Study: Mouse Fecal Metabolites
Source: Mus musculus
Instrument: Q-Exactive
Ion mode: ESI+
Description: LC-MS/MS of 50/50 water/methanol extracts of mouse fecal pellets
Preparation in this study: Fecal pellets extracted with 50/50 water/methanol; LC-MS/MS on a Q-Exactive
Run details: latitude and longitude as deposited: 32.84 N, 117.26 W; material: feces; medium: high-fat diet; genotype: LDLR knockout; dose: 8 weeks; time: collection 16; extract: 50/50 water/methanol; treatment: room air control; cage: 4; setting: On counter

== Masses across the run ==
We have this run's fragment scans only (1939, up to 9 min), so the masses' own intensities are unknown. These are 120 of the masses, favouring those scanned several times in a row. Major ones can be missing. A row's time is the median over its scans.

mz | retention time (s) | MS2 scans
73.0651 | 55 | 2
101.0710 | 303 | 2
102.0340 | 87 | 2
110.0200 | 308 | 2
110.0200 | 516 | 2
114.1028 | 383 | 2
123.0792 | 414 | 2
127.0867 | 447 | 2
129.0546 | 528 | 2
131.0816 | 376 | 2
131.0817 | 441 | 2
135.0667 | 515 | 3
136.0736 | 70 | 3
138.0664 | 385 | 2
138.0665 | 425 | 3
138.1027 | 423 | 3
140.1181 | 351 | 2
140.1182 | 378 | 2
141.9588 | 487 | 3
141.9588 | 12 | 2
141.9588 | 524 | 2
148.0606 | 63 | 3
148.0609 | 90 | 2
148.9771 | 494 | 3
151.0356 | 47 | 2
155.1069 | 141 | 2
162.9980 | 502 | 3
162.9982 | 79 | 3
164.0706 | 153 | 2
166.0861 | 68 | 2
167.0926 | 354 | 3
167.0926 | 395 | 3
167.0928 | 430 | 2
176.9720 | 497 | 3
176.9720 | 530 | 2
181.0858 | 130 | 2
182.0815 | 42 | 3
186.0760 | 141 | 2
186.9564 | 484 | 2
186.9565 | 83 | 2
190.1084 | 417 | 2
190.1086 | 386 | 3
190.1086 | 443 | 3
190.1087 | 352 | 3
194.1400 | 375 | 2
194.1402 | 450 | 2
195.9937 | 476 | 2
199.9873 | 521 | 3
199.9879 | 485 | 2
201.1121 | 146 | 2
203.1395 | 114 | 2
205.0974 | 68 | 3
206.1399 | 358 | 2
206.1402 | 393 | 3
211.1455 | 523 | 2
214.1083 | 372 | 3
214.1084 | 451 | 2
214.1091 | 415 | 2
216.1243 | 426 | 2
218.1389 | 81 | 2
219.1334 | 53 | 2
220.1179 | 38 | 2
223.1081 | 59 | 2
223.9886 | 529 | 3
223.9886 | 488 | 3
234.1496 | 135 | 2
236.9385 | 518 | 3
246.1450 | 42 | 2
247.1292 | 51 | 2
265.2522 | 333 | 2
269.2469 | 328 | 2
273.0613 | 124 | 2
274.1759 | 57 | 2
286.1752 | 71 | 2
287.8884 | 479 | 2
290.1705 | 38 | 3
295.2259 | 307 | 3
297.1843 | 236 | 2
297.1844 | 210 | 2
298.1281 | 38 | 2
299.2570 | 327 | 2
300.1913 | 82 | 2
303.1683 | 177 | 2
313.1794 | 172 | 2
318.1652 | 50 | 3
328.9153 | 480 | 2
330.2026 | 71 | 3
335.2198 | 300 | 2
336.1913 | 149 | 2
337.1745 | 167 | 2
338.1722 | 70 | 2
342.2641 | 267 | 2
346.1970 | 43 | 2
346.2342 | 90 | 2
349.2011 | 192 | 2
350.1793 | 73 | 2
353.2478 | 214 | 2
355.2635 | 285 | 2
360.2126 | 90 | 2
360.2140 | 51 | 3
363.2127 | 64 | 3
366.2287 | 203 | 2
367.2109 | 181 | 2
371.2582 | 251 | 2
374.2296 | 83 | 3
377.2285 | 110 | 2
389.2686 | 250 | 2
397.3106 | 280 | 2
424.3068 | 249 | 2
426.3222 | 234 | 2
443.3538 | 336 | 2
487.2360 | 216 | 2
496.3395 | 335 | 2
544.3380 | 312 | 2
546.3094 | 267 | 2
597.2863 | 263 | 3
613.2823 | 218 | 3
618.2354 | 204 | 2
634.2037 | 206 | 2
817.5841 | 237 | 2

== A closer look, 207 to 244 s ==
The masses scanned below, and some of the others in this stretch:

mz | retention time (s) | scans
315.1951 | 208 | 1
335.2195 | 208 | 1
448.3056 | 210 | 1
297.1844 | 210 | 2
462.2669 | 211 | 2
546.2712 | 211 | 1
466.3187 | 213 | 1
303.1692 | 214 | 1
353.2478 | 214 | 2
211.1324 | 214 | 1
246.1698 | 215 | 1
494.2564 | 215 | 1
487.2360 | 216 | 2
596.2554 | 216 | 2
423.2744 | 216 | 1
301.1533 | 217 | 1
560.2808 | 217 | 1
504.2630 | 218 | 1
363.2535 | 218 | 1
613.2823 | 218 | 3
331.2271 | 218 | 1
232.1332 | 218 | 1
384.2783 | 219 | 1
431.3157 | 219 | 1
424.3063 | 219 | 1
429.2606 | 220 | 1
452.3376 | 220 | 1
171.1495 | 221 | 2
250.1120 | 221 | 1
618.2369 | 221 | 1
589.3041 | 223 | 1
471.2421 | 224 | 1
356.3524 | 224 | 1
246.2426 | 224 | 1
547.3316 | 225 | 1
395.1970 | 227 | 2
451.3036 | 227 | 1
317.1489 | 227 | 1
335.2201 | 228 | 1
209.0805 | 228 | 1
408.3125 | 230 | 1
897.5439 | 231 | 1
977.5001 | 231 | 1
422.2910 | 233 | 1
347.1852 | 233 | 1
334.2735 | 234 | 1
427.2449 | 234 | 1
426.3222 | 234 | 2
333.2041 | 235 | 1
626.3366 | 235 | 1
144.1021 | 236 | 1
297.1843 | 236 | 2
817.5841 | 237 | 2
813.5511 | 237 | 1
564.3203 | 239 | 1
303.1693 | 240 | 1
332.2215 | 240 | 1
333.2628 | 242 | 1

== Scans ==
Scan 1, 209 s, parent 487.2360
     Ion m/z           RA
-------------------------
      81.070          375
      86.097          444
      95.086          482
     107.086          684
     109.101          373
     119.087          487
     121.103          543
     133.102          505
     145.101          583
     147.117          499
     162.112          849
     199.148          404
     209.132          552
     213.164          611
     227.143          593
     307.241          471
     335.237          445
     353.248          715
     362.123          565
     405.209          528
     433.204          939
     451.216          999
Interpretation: Precursor loses 2 H2O to 451.216, 3 H2O to 433.204. Low-mass fragments fit 147.117 C11H15+, 145.101 C11H13+, 133.102 C10H13+, 109.101 C8H13+, 107.086 C8H11+, 95.086 C7H11+, 86.097 C5H12N+, 81.070 C6H9+. Commonly read as 86.097 (leucine or isoleucine immonium), though other structures fit.

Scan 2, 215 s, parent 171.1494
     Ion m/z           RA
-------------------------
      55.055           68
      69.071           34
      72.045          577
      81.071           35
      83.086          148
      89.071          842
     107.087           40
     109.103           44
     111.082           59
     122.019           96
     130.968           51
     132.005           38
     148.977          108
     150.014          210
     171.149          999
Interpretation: Tentatively 3-Cyclohexyl-1,1-dimethylurea, CN(C)C(=O)NC1CCCCC1 (C9H18N2O, [M+H]+).
Chance of each structure for C9H18N2O [M+H]+:
62% 3-Cyclohexyl-1,1-dimethylurea, CN(C)C(=O)NC1CCCCC1
38% something else
Assigned peaks:
55.055 C4H7+
69.071 C5H9+
72.045 C3H6NO+
81.071 C6H9+
83.086 C6H11+
89.071 C3H9N2O+
171.149 precursor

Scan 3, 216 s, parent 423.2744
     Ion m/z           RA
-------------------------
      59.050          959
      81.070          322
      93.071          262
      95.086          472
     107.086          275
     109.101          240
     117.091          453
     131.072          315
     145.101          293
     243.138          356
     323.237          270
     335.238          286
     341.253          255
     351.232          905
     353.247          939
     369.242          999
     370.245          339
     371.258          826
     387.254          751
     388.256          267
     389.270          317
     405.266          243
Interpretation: Tentative composition C24H39O6+.

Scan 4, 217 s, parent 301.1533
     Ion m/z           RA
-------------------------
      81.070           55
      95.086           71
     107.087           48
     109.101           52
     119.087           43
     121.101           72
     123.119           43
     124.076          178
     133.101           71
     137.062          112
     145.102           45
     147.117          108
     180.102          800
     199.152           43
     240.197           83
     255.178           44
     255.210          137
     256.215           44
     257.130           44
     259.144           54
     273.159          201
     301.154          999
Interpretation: Composition C17H21N2O3+; not identified further. This scan alone may not settle the call.
Assigned peaks:
81.070 C6H9+
95.086 C7H11+
109.101 C8H13+
121.101 C9H13+
124.076 C7H10NO+
133.101 C10H13+
145.102 C11H13+
147.117 C11H15+
180.102 C10H14NO2+
257.130 C15H17N2O2+
259.144 C15H19N2O2+
273.159 C16H21N2O2+
301.154 precursor

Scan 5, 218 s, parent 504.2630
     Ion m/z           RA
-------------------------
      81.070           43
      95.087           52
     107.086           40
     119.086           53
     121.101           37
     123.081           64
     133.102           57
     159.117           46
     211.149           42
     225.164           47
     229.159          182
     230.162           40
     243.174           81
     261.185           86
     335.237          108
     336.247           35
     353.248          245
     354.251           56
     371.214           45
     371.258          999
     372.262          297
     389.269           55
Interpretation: Composition C24H42NO8S+; not identified further.

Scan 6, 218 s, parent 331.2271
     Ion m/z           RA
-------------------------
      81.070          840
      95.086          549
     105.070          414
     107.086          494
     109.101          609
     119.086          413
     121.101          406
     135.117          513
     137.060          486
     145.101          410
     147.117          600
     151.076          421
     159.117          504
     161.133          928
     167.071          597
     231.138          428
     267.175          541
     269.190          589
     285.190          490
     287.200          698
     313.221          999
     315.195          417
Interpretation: Low-mass fragments fit 161.133 C12H17+, 159.117 C12H15+, 147.117 C11H15+, 145.101 C11H13+, 135.117 C10H15+, 121.101 C9H13+, 119.086 C9H11+, 109.101 C8H13+, 107.086 C8H11+, 105.070 C8H9+, 95.086 C7H11+, 81.070 C6H9+.

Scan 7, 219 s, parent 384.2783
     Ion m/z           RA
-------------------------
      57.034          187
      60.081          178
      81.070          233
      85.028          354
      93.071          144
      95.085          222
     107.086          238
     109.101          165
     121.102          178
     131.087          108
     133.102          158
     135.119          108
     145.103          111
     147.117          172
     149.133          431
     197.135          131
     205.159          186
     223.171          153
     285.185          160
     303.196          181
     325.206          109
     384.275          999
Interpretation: Precursor loses C3H9N to 325.206. Low-mass fragments fit 149.133 C11H17+, 147.117 C11H15+, 133.102 C10H13+, 121.102 C9H13+, 109.101 C8H13+, 107.086 C8H11+, 95.085 C7H11+, 93.071 C7H9+, 85.028 C4H5O2+, 81.070 C6H9+, 60.081 C3H10N+, 57.034 C3H5O+. Commonly read as 85.028 (the acylcarnitine marker), though other structures fit.

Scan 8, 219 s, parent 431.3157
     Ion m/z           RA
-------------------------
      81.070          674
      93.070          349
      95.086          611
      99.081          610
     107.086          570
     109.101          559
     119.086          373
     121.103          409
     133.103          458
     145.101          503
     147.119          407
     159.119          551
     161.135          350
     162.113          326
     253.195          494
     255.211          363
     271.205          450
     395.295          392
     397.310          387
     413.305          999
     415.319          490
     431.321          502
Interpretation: Precursor loses H2O to 413.305, 2 H2O to 395.295. Low-mass fragments fit 145.101 C11H13+, 119.086 C9H11+, 109.101 C8H13+, 107.086 C8H11+, 95.086 C7H11+, 93.070 C7H9+, 81.070 C6H9+. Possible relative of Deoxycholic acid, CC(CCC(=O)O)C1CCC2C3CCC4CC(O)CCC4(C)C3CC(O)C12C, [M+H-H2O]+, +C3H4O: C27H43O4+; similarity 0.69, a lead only.

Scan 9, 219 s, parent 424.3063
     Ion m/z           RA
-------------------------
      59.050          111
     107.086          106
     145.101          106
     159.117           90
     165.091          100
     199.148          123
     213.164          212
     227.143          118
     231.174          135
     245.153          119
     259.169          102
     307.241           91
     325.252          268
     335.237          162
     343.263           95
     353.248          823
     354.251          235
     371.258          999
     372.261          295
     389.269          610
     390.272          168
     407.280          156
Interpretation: [M+NH4]+ of C24H38O5; probably 3-alpha-7-beta-12-keto, CC(CCC(=O)O)C1CCC2C3C(O)CC4CC(O)CCC4(C)C3CC(=O)C12C or a near isomer.
Chance of each structure for C24H38O5 [M+NH4]+:
47% 3-alpha-7-beta-12-keto, CC(CCC(=O)O)C1CCC2C3C(O)CC4CC(O)CCC4(C)C3CC(=O)C12C
5% CC(CCC(=O)O)C1CCC2C3C(=O)C(O)C4CC(O)CCC4(C)C3CCC12C
4% 3alpha,12beta-Dihydroxy-11-oxo-5beta-cholan-24-oic Acid, CC(CCC(=O)O)C1CCC2C3CCC4CC(O)CCC4(C)C3C(=O)C(O)C12C
3% CC(CCC(=O)O)C1CCC2C3OC(=O)CC4CC(O)CCC4(C)C3CCC12C
3% CC(CCC(=O)O)C1CC(=O)C2C3CCC4CC(O)CCC4(C)C3CC(O)C12C
38% something else
Assigned peaks:
59.050 C3H7O+
107.086 C8H11+
145.101 C11H13+
159.117 C12H15+
165.091 C10H13O2+
199.148 C15H19+
213.164 C16H21+
227.143 C16H19O+
231.174 C16H23O+
307.241 C23H31+
325.252 C23H33O+
335.237 C24H31O+
343.263 C23H35O2+
353.248 C24H33O2+
371.258 C24H35O3+
389.269 C24H37O4+
407.280 C24H39O5+

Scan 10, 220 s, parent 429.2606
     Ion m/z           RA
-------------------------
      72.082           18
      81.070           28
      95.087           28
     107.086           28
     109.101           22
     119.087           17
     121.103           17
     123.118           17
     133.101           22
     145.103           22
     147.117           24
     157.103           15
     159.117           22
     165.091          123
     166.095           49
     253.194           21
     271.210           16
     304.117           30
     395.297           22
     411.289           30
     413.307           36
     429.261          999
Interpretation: Appears at about the same time as scan 9, and the two masses fit one molecule, C24H38O5, as [M+NH4]+ there and [M+Na]+ here. The ion is then C24H38NaO5+.

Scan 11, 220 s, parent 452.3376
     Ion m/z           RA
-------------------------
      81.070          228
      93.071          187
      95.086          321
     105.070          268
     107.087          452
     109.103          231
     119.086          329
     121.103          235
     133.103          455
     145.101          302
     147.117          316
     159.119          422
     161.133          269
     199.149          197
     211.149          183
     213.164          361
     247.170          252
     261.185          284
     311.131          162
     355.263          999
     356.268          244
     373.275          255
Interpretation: Tentative composition C26H46NO5+.
Assigned peaks:
81.070 C6H9+
93.071 C7H9+
95.086 C7H11+
105.070 C8H9+
119.086 C9H11+
145.101 C11H13+
147.117 C11H15+
161.133 C12H17+
199.149 C15H19+
211.149 C16H19+
213.164 C16H21+
247.170 C16H23O2+
261.185 C17H25O2+
355.263 C24H35O2+
373.275 C24H37O3+

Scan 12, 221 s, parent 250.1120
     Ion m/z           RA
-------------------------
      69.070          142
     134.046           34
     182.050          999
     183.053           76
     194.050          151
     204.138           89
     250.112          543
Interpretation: Tentatively N-(3-methylbut-2-enyl)-2-methylsulfanyl-7H-purin-6-amine, CSc1nc(NCC=C(C)C)c2[nH]cnc2n1 (C11H15N5S, [M+H]+).
Chance of each structure for C11H15N5S [M+H]+:
69% N-(3-methylbut-2-enyl)-2-methylsulfanyl-7H-purin-6-amine, CSc1nc(NCC=C(C)C)c2[nH]cnc2n1
31% something else
Assigned peaks:
69.070 C5H9+
182.050 C6H8N5S+
194.050 C7H8N5S+
250.112 precursor

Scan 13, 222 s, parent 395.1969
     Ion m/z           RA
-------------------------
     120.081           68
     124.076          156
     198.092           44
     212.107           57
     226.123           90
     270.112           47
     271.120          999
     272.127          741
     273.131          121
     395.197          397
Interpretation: Tentative composition C23H27N2O4+.
Assigned peaks:
120.081 C8H10N+
124.076 C7H10NO+
198.092 C13H12NO+
212.107 C14H14NO+
226.123 C15H16NO+
270.112 C16H16NO3+
271.120 C16H17NO3+•
272.127 C16H18NO3+
395.197 precursor

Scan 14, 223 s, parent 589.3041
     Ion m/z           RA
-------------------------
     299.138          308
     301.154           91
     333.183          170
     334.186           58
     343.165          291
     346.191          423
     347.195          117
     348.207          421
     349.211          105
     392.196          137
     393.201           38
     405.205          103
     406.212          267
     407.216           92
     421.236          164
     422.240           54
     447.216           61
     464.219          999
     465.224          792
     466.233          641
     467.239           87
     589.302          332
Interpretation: Likely formula C33H40N4O6 ([M+H]+, ion C33H41N4O6+).
Chance of each structure for C33H40N4O6 [M+H]+:
13% CC=C1C(=CC2=NC(=Cc3[nH]c(CC4NC(=O)C(CC)=C4C)c(C)c3CCC(=O)O)C(CCC(=O)O)=C2C)NC(=O)C1C (in silico)
87% something else
Assigned peaks:
299.138 C17H19N2O3+
301.154 C17H21N2O3+
343.165 C19H23N2O4+
346.191 C22H24N3O+
348.207 C22H26N3O+
392.196 C23H26N3O3+
406.212 C24H28N3O3+
447.216 C28H31O5+
464.219 C26H30N3O5+
465.224 C28H33O6+
466.233 C26H32N3O5+
589.302 precursor

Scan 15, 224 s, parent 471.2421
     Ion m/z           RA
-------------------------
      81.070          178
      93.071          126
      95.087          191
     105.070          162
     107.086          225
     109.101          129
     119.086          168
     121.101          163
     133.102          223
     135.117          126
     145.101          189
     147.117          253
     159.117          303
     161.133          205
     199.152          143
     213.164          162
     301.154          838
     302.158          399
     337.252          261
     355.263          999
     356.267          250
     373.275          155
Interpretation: Tentative composition C24H39O7S+.
Assigned peaks:
81.070 C6H9+
93.071 C7H9+
95.087 C7H11+
105.070 C8H9+
107.086 C8H11+
109.101 C8H13+
119.086 C9H11+
121.101 C9H13+
133.102 C10H13+
135.117 C10H15+
145.101 C11H13+
147.117 C11H15+
159.117 C12H15+
161.133 C12H17+
199.152 C12H23S+
213.164 C16H21+
373.275 C24H37O3+

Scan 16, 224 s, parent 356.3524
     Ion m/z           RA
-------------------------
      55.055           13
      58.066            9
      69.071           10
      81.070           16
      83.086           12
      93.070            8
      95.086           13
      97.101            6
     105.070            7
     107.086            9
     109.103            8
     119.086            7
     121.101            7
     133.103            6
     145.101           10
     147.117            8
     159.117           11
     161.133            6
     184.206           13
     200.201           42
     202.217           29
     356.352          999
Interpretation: Tentative composition C22H46NO2+.
Assigned peaks:
55.055 C4H7+
58.066 C3H8N+
69.071 C5H9+
81.070 C6H9+
83.086 C6H11+
93.070 C7H9+
95.086 C7H11+
97.101 C7H13+
105.070 C8H9+
107.086 C8H11+
119.086 C9H11+
121.101 C9H13+
147.117 C11H15+
161.133 C12H17+
184.206 C12H26N+
200.201 C12H26NO+
202.217 C12H28NO+
356.352 precursor

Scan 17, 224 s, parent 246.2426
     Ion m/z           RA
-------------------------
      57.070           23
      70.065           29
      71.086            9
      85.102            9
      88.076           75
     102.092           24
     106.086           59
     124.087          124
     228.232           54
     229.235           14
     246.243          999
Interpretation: Composition C14H32NO2+; not identified further.
Assigned peaks:
57.070 C4H9+
71.086 C5H11+
85.102 C6H13+
228.232 C14H30NO+
246.243 precursor

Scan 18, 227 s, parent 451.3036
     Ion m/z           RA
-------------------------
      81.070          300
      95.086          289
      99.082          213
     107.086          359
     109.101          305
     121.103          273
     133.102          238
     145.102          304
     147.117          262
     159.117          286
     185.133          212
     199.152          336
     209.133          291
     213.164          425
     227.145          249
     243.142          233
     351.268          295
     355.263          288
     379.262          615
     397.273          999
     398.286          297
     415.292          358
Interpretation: Tentative composition C26H43O6+.
Assigned peaks:
81.070 C6H9+
95.086 C7H11+
99.082 C6H11O+
107.086 C8H11+
109.101 C8H13+
133.102 C10H13+
145.102 C11H13+
147.117 C11H15+
159.117 C12H15+
185.133 C14H17+
209.133 C16H17+
213.164 C16H21+
227.145 C16H19O+
351.268 C25H35O+
355.263 C24H35O2+
379.262 C26H35O2+
397.273 C26H37O3+

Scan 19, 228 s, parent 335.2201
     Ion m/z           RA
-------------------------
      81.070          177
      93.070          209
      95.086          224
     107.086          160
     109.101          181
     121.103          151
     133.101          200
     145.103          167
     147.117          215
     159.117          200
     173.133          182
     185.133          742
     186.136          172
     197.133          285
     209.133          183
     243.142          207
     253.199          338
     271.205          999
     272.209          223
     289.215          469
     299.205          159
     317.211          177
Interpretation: Composition C20H31O4+; not identified further.
Assigned peaks:
81.070 C6H9+
93.070 C7H9+
95.086 C7H11+
107.086 C8H11+
109.101 C8H13+
133.101 C10H13+
147.117 C11H15+
159.117 C12H15+
173.133 C13H17+
185.133 C14H17+
271.205 C19H27O+
289.215 C19H29O2+
317.211 C20H29O3+

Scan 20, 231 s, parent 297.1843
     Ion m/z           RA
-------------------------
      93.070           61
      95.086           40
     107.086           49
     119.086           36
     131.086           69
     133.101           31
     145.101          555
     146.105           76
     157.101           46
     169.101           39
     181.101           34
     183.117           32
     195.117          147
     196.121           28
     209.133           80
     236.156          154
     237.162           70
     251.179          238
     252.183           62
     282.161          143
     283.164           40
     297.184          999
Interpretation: Composition C20H25O2+; not identified further.
Assigned peaks:
93.070 C7H9+
95.086 C7H11+
107.086 C8H11+
119.086 C9H11+
131.086 C10H11+
133.101 C10H13+
145.101 C11H13+
157.101 C12H13+
169.101 C13H13+
181.101 C14H13+
183.117 C14H15+
195.117 C15H15+
209.133 C16H17+
236.156 C18H20+•
251.179 C19H23+
282.161 C19H22O2+•
297.184 precursor

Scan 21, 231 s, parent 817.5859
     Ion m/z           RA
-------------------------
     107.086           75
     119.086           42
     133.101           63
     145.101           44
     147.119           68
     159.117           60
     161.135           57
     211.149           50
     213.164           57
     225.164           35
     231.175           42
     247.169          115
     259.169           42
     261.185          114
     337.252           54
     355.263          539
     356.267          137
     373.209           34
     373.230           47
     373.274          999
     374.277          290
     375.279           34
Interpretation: Composition C48H81O10+; not identified further. Class: Steroids and steroid derivatives.
Assigned peaks:
107.086 C8H11+
119.086 C9H11+
133.101 C10H13+
145.101 C11H13+
159.117 C12H15+
211.149 C16H19+
213.164 C16H21+
231.175 C16H23O+
247.169 C16H23O2+
259.169 C17H23O2+
261.185 C17H25O2+
337.252 C24H33O+
355.263 C24H35O2+
373.274 C24H37O3+

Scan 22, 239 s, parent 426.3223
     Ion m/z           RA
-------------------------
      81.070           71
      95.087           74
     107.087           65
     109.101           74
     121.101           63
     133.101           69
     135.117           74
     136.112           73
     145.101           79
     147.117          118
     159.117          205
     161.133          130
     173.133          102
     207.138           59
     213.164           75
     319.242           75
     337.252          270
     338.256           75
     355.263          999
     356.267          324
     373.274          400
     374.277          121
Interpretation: [M+NH4]+ of C24H40O5: cholic acid, CC(CCC(=O)O)C1CCC2C3C(O)CC4CC(O)CCC4(C)C3CC(O)C12C, or an isomer much like it.
Chance of each structure for C24H40O5 [M+NH4]+:
44% cholic acid, CC(CCC(=O)O)C1CCC2C3C(O)CC4CC(O)CCC4(C)C3CC(O)C12C
10% Muricholic acid, CC(CCC(=O)O)C1CCC2C3C(O)C(O)C4CC(O)CCC4(C)C3CCC12C
7% CC(CCC(=O)O)C1C(O)CC2C3C(O)CC4CCCCC4(C)C3CC(O)C21C
5% CC(CCC(=O)O)C1CC(O)C2C3CCC4CC(O)CCC4(C)C3C(O)CC12C
4% 1,3,12-Trihydroxycholan-24-oic acid, CC(CCC(=O)O)C1CCC2C3CCC4CC(O)CC(O)C4(C)C3CC(O)C12C
30% something else
Assigned peaks:
81.070 C6H9+
95.087 C7H11+
109.101 C8H13+
121.101 C9H13+
133.101 C10H13+
135.117 C10H15+
145.101 C11H13+
147.117 C11H15+
159.117 C12H15+
161.133 C12H17+
173.133 C13H17+
207.138 C13H19O2+
213.164 C16H21+
337.252 C24H33O+
355.263 C24H35O2+
373.274 C24H37O3+

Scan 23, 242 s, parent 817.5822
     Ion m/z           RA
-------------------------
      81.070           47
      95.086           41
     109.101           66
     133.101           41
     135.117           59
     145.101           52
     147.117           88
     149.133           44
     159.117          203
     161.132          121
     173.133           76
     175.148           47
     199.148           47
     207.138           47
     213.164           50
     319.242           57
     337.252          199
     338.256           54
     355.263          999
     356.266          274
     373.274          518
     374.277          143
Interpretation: Comes out with scan 22, and together they fit one molecule, C24H40O5, as [M+NH4]+ there and [2M+H]+ here. That would make the ion C48H81O10+.
Assigned peaks:
81.070 C6H9+
95.086 C7H11+
109.101 C8H13+
133.101 C10H13+
135.117 C10H15+
145.101 C11H13+
147.117 C11H15+
149.133 C11H17+
159.117 C12H15+
161.132 C12H17+
173.133 C13H17+
175.148 C13H19+
199.148 C15H19+
207.138 C13H19O2+
213.164 C16H21+
319.242 C24H31+
337.252 C24H33O+
355.263 C24H35O2+
373.274 C24H37O3+

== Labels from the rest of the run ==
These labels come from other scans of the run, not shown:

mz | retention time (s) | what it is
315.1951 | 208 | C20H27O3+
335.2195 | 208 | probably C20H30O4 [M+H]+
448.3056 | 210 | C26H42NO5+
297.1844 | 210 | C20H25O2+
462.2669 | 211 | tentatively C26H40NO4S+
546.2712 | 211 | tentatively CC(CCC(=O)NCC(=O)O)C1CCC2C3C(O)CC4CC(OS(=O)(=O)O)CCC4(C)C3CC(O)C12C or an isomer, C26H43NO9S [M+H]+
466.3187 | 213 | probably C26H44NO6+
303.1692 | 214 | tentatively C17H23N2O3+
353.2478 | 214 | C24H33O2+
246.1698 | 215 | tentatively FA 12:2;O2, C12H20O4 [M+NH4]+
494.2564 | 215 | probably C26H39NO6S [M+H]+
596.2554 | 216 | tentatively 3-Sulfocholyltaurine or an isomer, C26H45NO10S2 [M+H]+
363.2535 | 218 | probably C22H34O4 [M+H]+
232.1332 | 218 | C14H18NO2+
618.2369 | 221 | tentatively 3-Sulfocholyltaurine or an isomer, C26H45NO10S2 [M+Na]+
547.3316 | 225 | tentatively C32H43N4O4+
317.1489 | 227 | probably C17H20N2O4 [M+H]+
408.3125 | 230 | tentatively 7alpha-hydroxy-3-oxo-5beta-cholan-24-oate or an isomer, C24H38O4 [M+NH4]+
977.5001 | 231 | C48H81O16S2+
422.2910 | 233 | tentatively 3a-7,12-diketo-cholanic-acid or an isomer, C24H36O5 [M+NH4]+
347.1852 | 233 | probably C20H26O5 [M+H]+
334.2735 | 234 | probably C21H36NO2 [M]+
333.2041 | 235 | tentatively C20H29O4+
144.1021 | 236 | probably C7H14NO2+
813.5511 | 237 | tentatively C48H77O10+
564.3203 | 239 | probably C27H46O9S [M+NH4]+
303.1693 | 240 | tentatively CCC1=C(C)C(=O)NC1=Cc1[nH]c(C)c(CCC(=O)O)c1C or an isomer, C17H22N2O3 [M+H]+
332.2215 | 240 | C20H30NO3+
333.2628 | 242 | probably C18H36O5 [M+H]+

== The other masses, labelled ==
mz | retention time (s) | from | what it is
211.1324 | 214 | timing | probably [M+H-H2O]+ of the molecule that gives 246.1698 (tentatively FA 12:2;O2)
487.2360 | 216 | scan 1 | unassigned
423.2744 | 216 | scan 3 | tentatively C24H39O6+
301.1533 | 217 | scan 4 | probably C17H21N2O3+
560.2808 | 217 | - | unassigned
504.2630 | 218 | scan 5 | probably C24H42NO8S+
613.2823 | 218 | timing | probably [M+NH4]+ of the molecule that gives 596.2554 (tentatively 3-Sulfocholyltaurine or an isomer)
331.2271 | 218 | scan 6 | unassigned
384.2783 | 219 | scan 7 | unassigned
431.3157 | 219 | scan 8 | unassigned
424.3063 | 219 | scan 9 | likely 3-alpha-7-beta-12-keto or an isomer, C24H38O5 [M+NH4]+
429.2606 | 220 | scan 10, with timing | probably [M+Na]+ of the molecule that gives 424.3063 (likely 3-alpha-7-beta-12-keto or an isomer)
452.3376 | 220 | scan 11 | tentatively C26H46NO5+
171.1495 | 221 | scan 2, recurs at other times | tentatively 3-Cyclohexyl-1,1-dimethylurea, C9H18N2O [M+H]+ (perhaps background, or a peak's tail)
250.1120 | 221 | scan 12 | tentatively N-(3-methylbut-2-enyl)-2-methylsulfanyl-7H-purin-6-amine, C11H15N5S [M+H]+
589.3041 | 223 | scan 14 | probably C33H40N4O6 [M+H]+
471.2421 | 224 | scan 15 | tentatively C24H39O7S+
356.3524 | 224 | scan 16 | tentatively C22H46NO2+
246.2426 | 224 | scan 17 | C14H32NO2+
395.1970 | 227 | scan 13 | tentatively C23H27N2O4+
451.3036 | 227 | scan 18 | tentatively C26H43O6+
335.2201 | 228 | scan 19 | C20H31O4+
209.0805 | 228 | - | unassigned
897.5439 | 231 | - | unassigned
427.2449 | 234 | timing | probably [M+Na]+ of the molecule that gives 422.2910 (tentatively 3a-7,12-diketo-cholanic-acid or an isomer)
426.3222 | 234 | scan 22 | cholic acid or an isomer, C24H40O5 [M+NH4]+
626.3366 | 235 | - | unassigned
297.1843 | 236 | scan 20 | C20H25O2+
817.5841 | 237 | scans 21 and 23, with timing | probably [2M+H]+ of the molecule that gives 426.3222 (cholic acid or an isomer)

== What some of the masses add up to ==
- At 215 s, 2 masses probably come from one molecule, tentatively FA 12:2;O2 (C12H20O4): 246.1698 [M+NH4]+ and 211.1324 [M+H-H2O]+.
- At 216 s, 2 masses probably come from one molecule, tentatively 3-Sulfocholyltaurine or an isomer (C26H45NO10S2): 596.2554 [M+H]+ and 613.2823 [M+NH4]+.
- At 219 s, 2 masses probably come from one molecule, likely 3-alpha-7-beta-12-keto or an isomer (C24H38O5): 424.3063 [M+NH4]+ and 429.2606 [M+Na]+.
- At 233 s, 2 masses probably come from one molecule, tentatively 3a-7,12-diketo-cholanic-acid or an isomer (C24H36O5): 422.2910 [M+NH4]+ and 427.2449 [M+Na]+.
- At 234 s, 2 masses probably come from one molecule, cholic acid or an isomer (C24H40O5): 426.3222 [M+NH4]+ and 817.5841 [2M+H]+.